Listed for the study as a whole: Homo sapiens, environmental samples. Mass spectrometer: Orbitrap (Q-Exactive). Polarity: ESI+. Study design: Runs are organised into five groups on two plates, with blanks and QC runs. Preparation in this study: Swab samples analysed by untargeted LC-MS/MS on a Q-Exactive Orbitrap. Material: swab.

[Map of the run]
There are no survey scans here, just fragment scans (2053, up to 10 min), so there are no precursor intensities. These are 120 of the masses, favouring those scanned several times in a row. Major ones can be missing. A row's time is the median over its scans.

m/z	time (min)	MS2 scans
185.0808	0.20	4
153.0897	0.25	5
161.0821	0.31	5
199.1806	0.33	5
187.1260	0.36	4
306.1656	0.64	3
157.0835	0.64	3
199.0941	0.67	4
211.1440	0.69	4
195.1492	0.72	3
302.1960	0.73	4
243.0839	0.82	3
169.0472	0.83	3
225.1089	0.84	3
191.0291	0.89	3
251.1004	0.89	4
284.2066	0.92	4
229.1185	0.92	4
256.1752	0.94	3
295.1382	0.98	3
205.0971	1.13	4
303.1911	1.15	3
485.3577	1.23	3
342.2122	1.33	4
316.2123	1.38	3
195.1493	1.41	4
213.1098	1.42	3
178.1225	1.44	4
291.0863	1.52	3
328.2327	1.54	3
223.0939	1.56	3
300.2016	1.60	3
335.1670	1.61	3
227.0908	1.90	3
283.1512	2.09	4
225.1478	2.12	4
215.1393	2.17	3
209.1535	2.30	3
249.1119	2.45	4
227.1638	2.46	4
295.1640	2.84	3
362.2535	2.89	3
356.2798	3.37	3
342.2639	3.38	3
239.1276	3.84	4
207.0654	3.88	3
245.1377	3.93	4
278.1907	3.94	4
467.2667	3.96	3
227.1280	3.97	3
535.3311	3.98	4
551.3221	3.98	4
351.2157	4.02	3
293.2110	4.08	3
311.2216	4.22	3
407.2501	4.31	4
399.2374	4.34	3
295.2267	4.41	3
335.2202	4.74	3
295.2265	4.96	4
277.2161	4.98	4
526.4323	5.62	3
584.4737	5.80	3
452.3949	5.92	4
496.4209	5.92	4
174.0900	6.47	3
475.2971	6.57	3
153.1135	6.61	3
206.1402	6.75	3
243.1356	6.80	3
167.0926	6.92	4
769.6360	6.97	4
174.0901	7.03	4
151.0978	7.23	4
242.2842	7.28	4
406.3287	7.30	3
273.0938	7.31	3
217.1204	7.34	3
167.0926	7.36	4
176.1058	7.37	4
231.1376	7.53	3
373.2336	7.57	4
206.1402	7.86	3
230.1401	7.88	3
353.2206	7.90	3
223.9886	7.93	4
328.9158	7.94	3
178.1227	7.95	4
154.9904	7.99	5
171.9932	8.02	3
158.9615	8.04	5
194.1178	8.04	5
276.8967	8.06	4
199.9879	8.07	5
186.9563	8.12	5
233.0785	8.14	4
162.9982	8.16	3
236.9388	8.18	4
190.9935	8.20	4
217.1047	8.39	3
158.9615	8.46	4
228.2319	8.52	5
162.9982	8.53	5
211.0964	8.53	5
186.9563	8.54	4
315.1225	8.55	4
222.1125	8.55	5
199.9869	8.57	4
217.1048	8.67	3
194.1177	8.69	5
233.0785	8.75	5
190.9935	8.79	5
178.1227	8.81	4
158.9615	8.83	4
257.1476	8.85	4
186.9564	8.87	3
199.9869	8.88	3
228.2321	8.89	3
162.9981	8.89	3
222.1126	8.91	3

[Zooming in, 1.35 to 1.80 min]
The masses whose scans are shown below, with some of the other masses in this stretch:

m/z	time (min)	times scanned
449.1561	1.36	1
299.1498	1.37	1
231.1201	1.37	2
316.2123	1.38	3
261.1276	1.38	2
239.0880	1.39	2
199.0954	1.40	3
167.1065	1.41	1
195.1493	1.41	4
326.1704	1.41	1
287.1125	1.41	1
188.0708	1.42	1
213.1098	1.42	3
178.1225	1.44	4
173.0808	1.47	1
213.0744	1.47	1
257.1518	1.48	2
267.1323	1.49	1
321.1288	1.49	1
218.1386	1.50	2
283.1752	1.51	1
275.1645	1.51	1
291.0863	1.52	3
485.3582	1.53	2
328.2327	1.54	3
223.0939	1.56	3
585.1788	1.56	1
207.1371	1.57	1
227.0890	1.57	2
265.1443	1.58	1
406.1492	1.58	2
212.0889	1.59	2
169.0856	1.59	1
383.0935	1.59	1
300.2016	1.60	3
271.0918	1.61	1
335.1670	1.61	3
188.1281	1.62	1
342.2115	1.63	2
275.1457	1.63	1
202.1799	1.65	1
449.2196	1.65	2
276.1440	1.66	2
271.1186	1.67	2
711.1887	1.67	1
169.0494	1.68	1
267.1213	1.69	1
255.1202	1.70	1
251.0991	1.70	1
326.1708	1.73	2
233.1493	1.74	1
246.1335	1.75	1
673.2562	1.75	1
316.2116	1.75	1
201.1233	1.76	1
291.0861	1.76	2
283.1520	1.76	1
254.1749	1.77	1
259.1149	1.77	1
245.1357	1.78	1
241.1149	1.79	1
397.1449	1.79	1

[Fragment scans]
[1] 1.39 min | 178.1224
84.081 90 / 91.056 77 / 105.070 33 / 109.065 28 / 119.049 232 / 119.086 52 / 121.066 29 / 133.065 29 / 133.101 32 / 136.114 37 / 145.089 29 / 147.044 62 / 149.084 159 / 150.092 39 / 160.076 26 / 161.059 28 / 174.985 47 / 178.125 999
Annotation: Precursor loses C2H4 to 150.092, CH3NO to 133.101, C2H7N to 133.065, C3H9N to 119.049. Tentative formulas, best first: C11H16NO+ 0.80. Top candidate: [M+H]+ of C11H15NO. Assuming C11H16NO+: fragment formulas: 150.092 C9H12NO+, 133.101 C10H13+, 133.065 C9H9O+, 119.086 C9H11+, 119.049 C8H7O+, 109.065 C7H9O+, 105.070 C8H9+, 84.081 C5H10N+.

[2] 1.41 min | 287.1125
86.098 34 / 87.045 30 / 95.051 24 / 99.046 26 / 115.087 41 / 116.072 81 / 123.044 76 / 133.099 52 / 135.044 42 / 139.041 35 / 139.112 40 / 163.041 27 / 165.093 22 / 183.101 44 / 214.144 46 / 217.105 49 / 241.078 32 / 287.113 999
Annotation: Fragments with one fitting formula: 139.112 C9H15O+, 123.044 C7H7O2+, 115.087 C5H11N2O+.

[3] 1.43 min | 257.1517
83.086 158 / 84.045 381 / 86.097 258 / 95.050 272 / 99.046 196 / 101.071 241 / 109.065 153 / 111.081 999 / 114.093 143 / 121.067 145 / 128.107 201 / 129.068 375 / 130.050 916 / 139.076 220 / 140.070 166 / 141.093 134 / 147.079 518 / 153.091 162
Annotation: Fragments with one fitting formula: 130.050 C5H8NO3+, 128.107 C7H14NO+, 111.081 C7H11O+, 109.065 C7H9O+, 101.071 C4H9N2O+, 95.050 C6H7O+, 86.097 C5H12N+, 84.045 C4H6NO+, 83.086 C6H11+.

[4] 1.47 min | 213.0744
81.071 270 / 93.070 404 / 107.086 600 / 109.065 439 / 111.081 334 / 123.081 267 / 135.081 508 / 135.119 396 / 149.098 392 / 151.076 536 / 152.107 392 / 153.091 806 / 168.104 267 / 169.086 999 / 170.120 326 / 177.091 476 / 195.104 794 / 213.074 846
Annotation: Precursor loses CO2 to 169.086. Fragments with one fitting formula: 135.081 C9H11O+, 123.081 C8H11O+, 111.081 C7H11O+, 109.065 C7H9O+, 107.086 C8H11+, 93.070 C7H9+, 81.071 C6H9+.

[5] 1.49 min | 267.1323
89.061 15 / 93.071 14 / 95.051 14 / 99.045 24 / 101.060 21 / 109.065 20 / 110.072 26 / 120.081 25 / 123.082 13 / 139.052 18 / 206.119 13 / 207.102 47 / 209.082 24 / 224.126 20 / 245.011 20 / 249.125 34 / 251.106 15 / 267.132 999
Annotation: Precursor loses HNCO to 224.126. Fragments with one fitting formula: 120.081 C8H10N+, 110.072 C5H8N3+, 109.065 C7H9O+, 101.060 C5H9O2+, 99.045 C5H7O2+.

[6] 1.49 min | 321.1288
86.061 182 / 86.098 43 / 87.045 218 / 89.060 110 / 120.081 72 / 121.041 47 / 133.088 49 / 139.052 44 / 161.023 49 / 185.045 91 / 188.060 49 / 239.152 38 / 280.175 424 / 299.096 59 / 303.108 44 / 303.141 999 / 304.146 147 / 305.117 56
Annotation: Fragments with one fitting formula: 120.081 C8H10N+, 89.060 C4H9O2+, 87.045 C4H7O2+, 86.061 C4H8NO+.

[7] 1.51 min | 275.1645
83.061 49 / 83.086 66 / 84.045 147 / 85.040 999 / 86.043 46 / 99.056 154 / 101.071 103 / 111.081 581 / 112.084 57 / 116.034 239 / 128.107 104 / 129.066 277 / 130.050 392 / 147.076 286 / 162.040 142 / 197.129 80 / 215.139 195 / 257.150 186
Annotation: Fragments with one fitting formula: 128.107 C7H14NO+, 111.081 C7H11O+, 101.071 C4H9N2O+, 99.056 C4H7N2O+, 85.040 C3H5N2O+, 84.045 C4H6NO+, 83.086 C6H11+.

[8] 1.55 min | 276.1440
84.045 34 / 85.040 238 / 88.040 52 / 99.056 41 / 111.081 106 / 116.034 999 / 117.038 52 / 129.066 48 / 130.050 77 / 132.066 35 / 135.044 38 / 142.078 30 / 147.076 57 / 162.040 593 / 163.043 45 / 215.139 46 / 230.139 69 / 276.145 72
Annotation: Tentative composition C12H22NO6+. Confidence 0.69.
Assigned peaks:
  88.040: C3H6NO2+
  111.081: C7H11O+
  116.034: C4H6NO3+
  130.050: C5H8NO3+
  162.040: C5H8NO5+
  230.139: C11H20NO4+
  276.145: precursor

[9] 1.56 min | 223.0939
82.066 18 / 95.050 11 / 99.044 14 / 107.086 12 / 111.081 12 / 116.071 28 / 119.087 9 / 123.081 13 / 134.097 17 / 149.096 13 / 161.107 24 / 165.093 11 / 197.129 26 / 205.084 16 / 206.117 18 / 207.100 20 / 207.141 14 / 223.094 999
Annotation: The ion is C10H16NaO4+. This scan alone may not settle the call.

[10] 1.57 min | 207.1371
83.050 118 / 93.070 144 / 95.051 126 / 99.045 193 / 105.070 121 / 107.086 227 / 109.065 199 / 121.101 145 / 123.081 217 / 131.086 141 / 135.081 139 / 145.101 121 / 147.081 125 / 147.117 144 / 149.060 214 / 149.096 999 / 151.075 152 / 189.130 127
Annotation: Precursor loses C4H8 to 151.075, C2H4O2 to 147.117. Tentative formulas, best first: C13H19O2+ 0.82. Assuming C13H19O2+: fragment formulas: 151.075 C9H11O2+, 149.096 C10H13O+, 149.060 C9H9O2+, 147.117 C11H15+, 147.081 C10H11O+, 145.101 C11H13+, 135.081 C9H11O+, 131.086 C10H11+, 123.081 C8H11O+, 121.101 C9H13+, 109.065 C7H9O+, 107.086 C8H11+, 105.070 C8H9+, 99.045 C5H7O2+, 93.070 C7H9+, 83.050 C5H7O+. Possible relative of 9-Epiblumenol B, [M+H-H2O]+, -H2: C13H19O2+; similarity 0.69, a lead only.

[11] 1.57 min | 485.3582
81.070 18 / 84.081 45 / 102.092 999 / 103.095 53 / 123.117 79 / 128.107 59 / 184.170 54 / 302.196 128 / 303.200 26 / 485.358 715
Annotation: [M+H]+ of C26H48N2O6, probably CC1(C)CC(OC(=O)CCC(=O)OC2CC(C)(C)N(CCO)C(C)(C)C2)CC(C)(C)N1CCO. Confidence 0.72. Class: Piperidines.
Possible structures for C26H48N2O6 [M+H]+ (probability):
  CC1(C)CC(OC(=O)CCC(=O)OC2CC(C)(C)N(CCO)C(C)(C)C2)CC(C)(C)N1CCO (72%)
  CCON1C(C)(C)CC(OC(=O)CCC(=O)OC2CC(C)(C)N(OCC)C(C)(C)C2)CC1(C)C (4%)
  not listed (24%)
Assigned peaks:
  84.081: C5H10N+ tetrahydropyridinium (piperidine type)
  102.092: C5H12NO+
  123.117: C9H15+
  128.107: C7H14NO+
  184.170: C11H22NO+
  302.196: C15H28NO5+
  485.358: precursor

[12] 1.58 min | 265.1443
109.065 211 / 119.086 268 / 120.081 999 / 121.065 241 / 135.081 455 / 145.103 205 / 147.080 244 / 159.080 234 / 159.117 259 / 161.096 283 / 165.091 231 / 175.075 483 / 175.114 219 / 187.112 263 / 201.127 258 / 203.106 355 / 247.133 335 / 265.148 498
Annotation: Precursor loses C6H10O4 to 119.086. Fragments with one fitting formula: 159.117 C12H15+, 135.081 C9H11O+, 121.065 C8H9O+, 120.081 C8H10N+, 119.086 C9H11+, 109.065 C7H9O+.

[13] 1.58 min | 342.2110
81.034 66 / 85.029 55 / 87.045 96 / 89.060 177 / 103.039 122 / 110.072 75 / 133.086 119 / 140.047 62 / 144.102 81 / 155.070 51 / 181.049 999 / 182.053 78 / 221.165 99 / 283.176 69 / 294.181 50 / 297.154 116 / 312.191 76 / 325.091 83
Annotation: Tentative composition C14H32NO8+. Confidence 0.67.
Assigned peaks:
  81.034: C5H5O+
  85.029: C4H5O2+
  87.045: C4H7O2+
  89.060: C4H9O2+
  103.039: C4H7O3+
  133.086: C6H13O3+
  155.070: C8H11O3+
  181.049: C9H9O4+
  283.176: C12H27O7+
  297.154: C12H25O8+

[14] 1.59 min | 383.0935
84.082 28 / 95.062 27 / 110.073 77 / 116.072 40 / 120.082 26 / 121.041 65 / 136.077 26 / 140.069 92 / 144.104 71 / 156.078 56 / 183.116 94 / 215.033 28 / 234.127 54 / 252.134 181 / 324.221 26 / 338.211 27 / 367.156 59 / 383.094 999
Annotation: Fragments with one fitting formula: 116.072 C5H10NO2+.

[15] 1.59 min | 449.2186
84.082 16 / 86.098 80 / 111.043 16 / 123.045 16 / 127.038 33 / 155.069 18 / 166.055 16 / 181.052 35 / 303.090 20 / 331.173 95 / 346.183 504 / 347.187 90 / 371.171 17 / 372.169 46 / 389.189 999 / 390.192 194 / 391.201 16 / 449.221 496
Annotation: Tentative formulas, best first: C22H30FN4O5+ 0.83. Top candidate: [M+H]+ of C22H29FN4O5. Assuming C22H30FN4O5+: assigned product ions: 389.189 C21H26FN2O4+, 346.183 C20H25FNO3+.

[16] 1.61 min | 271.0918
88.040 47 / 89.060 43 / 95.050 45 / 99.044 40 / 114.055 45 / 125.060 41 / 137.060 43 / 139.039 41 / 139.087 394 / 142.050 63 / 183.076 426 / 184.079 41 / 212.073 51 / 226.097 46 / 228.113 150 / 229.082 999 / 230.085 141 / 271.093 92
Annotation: Tentative composition C11H15N2O6+. This scan alone may not settle the call. Confidence 0.78.
Assigned peaks:
  88.040: C3H6NO2+
  89.060: C4H9O2+
  95.050: C6H7O+
  99.044: C5H7O2+
  114.055: C5H8NO2+
  125.060: C7H9O2+
  137.060: C8H9O2+
  139.039: C7H7O3+
  139.087: C7H11N2O+
  142.050: C6H8NO3+
  183.076: C8H11N2O3+
  229.082: C9H13N2O5+
  271.093: precursor

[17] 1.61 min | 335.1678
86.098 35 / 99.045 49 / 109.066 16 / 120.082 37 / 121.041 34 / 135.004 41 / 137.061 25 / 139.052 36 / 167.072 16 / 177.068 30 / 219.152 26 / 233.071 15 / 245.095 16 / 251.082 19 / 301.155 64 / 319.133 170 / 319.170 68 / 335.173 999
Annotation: Fragments with one fitting formula: 99.045 C5H7O2+.

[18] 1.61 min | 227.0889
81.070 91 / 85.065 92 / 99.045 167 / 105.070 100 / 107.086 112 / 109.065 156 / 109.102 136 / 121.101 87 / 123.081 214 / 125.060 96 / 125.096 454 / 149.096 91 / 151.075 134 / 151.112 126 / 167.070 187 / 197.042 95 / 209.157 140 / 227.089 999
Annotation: Fragments with one fitting formula: 125.096 C8H13O+, 99.045 C5H7O2+, 85.065 C5H9O+, 81.070 C6H9+.

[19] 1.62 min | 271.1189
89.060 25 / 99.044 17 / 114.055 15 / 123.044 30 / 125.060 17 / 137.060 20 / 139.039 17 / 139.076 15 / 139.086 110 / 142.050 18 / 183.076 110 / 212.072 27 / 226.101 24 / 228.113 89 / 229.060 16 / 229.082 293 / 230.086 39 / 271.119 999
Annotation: Precursor loses HNCO to 228.113. Fragments with one fitting formula: 139.076 C8H11O2+, 139.039 C7H7O3+, 125.060 C7H9O2+, 123.044 C7H7O2+, 99.044 C5H7O2+, 89.060 C4H9O2+.

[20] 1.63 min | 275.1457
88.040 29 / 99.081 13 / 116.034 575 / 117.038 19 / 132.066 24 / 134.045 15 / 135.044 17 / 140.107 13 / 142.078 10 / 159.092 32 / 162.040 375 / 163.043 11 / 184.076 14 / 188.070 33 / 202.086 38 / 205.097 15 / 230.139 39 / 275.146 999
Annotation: No annotation.

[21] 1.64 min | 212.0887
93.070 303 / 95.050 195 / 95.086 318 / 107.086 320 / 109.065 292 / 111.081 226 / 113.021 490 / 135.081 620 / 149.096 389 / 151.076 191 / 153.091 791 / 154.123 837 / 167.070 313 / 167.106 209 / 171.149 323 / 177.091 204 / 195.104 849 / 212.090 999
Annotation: Fragments with one fitting formula: 111.081 C7H11O+.

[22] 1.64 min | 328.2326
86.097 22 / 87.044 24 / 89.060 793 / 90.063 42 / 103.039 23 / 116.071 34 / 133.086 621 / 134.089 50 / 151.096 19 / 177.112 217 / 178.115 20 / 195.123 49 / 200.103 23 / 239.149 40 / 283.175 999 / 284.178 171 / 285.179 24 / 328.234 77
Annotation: [M+NH4]+ of C14H30O7; best candidate, uncertain: CCOCCOCCOCCOCCOCCOCCO. Confidence 0.62. Class: Organooxygen compounds.
Possible structures for C14H30O7 [M+NH4]+ (probability):
  CCOCCOCCOCCOCCOCCOCCO (62%)
  not listed (38%)
Assigned peaks:
  89.060: C4H9O2+
  133.086: C6H13O3+
  177.112: C8H17O4+
  195.123: C8H19O5+
  239.149: C10H23O6+
  283.175: C12H27O7+
  328.234: precursor

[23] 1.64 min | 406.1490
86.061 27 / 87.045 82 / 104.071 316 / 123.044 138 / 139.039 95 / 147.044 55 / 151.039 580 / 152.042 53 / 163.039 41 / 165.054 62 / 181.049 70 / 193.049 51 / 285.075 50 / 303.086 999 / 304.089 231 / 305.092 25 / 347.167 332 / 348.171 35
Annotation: Likely formula C20H23NO8 ([M+H]+, ion C20H24NO8+). Confidence 0.75.
Possible structures for C20H23NO8 [M+H]+ (probability):
  O=C(O)CCCNCc1c(O)cc(O)c2c1OC(c1ccc(O)c(O)c1)C(O)C2 (in silico) (14%)
  not listed (86%)
Assigned peaks:
  87.045: C4H7O2+
  104.071: C4H10NO2+
  123.044: C7H7O2+
  139.039: C7H7O3+
  147.044: C9H7O2+
  151.039: C8H7O3+
  163.039: C9H7O3+
  165.054: C9H9O3+
  181.049: C9H9O4+
  193.049: C10H9O4+
  303.086: C16H15O6+

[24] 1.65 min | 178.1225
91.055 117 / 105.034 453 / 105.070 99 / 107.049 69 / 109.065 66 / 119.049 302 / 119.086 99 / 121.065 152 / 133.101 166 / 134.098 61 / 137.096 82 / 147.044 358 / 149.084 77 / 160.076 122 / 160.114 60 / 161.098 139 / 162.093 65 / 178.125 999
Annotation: Precursor loses CH3NO to 133.101, C3H9N to 119.049. Fragments with one fitting formula: 137.096 C9H13O+, 133.101 C10H13+, 121.065 C8H9O+, 119.086 C9H11+, 109.065 C7H9O+, 107.049 C7H7O+, 105.070 C8H9+, 91.055 C7H7+.

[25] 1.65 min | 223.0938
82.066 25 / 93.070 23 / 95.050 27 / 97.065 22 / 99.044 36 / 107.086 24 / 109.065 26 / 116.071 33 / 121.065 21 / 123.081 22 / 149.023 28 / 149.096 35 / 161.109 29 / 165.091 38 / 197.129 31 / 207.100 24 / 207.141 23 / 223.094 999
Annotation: Likely formula C10H16O4 ([M+Na]+, ion C10H16NaO4+).

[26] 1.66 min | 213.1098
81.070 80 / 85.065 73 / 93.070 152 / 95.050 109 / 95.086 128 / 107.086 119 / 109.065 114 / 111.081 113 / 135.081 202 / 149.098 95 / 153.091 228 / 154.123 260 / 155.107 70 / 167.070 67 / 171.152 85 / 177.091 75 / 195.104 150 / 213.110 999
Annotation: Tentative composition C9H18NaO4+. This spectrum alone may not be enough to confirm it. Confidence 0.60.
Assigned peaks:
  81.070: C6H9+
  85.065: C5H9O+
  93.070: C7H9+
  95.050: C6H7O+
  95.086: C7H11+
  107.086: C8H11+
  109.065: C7H9O+
  111.081: C7H11O+
  135.081: C9H11O+
  153.091: C9H13O2+
  155.107: C9H15O2+
  213.110: precursor

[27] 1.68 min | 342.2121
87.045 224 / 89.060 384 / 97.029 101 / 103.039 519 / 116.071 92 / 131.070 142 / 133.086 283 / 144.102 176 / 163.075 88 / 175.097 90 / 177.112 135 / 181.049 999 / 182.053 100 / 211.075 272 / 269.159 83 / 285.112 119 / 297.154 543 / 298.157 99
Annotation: Tentative composition C14H32NO8+. Confidence 0.67.
Assigned peaks:
  87.045: C4H7O2+
  89.060: C4H9O2+
  97.029: C5H5O2+
  103.039: C4H7O3+
  131.070: C6H11O3+
  133.086: C6H13O3+
  163.075: C10H11O2+
  175.097: C8H15O4+
  177.112: C8H17O4+
  181.049: C9H9O4+
  297.154: C12H25O8+

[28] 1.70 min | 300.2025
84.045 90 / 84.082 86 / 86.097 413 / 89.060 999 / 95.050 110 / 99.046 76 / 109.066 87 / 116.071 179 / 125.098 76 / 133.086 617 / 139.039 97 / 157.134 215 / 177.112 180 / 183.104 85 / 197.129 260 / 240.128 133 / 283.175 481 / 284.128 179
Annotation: Tentative composition C12H30NO7+. This scan alone may not settle the call. Confidence 0.82.
Assigned peaks:
  89.060: C4H9O2+
  95.050: C6H7O+
  133.086: C6H13O3+
  139.039: C7H7O3+

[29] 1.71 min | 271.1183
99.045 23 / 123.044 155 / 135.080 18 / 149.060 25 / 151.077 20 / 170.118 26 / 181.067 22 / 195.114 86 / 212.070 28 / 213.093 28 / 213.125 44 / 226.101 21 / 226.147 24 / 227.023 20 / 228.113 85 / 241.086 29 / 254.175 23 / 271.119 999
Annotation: Precursor loses HNCO to 228.113. Fragments with one fitting formula: 135.080 C9H11O+, 123.044 C7H7O2+, 99.045 C5H7O2+. Tentative formulas, best first: C14H15N4O2+ 0.47.

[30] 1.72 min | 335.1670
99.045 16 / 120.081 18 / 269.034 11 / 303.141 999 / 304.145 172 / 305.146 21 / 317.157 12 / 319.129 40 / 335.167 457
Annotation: Precursor loses CH4O to 303.141. Tentative formulas, best first: C19H27O3S+ 0.29.

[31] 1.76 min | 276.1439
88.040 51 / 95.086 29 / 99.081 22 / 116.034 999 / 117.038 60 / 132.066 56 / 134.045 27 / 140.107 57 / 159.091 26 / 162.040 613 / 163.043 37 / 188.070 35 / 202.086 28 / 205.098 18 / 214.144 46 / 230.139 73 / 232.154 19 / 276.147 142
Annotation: Tentative composition C12H22NO6+. Confidence 0.69.
Assigned peaks:
  88.040: C3H6NO2+
  116.034: C4H6NO3+
  132.066: C5H10NO3+
  140.107: C8H14NO+
  162.040: C5H8NO5+
  214.144: C11H20NO3+
  230.139: C11H20NO4+
  276.147: precursor

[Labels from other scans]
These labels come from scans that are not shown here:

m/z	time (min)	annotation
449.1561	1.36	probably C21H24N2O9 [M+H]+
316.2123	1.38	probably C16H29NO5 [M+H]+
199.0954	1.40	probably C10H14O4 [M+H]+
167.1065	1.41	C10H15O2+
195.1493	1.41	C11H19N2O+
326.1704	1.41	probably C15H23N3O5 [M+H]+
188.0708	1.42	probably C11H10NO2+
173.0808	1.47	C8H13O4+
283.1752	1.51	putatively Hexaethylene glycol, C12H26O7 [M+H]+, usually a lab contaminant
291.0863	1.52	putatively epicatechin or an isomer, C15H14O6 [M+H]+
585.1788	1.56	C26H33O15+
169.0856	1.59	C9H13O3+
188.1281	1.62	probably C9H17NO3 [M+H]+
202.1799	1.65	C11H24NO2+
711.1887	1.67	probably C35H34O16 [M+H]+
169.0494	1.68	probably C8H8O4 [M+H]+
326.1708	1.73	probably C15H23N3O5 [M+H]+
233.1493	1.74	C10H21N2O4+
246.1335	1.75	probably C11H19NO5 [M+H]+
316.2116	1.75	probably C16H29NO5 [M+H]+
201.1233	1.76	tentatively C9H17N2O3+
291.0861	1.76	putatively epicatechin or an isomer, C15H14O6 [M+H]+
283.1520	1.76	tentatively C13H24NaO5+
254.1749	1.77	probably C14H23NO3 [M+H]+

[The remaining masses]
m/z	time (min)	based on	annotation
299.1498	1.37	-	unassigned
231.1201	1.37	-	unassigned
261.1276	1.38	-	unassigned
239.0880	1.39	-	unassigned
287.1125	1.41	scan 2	unassigned
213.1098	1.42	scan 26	tentatively C9H18NaO4+
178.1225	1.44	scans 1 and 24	unassigned
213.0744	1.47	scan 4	unassigned
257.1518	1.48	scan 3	unassigned
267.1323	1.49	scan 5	unassigned
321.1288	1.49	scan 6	unassigned
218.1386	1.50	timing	probably [M+NH4]+ of the molecule that gives 223.0939 (C10H16O4)
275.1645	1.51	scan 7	unassigned
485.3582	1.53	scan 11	likely CC1(C)CC(OC(=O)CCC(=O)OC2CC(C)(C)N(CCO)C(C)(C)C2)CC(C)(C)N1CCO, C26H48N2O6 [M+H]+, usually a lab contaminant
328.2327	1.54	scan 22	tentatively CCOCCOCCOCCOCCOCCOCCO, C14H30O7 [M+NH4]+, usually a lab contaminant
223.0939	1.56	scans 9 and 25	probably C10H16O4 [M+Na]+
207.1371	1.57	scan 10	unassigned
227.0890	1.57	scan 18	unassigned
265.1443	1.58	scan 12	unassigned
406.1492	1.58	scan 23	probably C20H23NO8 [M+H]+
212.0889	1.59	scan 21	unassigned
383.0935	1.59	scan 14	unassigned
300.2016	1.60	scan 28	tentatively C12H30NO7+
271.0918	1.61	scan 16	tentatively C11H15N2O6+
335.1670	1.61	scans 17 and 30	unassigned
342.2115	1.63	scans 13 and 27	tentatively C14H32NO8+
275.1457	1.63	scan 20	unassigned
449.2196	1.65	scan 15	unassigned
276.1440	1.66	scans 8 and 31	tentatively C12H22NO6+
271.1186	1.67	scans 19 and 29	unassigned
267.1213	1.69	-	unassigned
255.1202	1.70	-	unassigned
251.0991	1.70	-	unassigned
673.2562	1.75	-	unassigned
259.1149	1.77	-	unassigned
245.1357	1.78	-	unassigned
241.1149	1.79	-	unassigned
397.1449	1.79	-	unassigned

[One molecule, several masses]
- At 1.56 min, 2 masses probably come from one molecule, C10H16O4: 223.0939 [M+Na]+ and 218.1386 [M+NH4]+.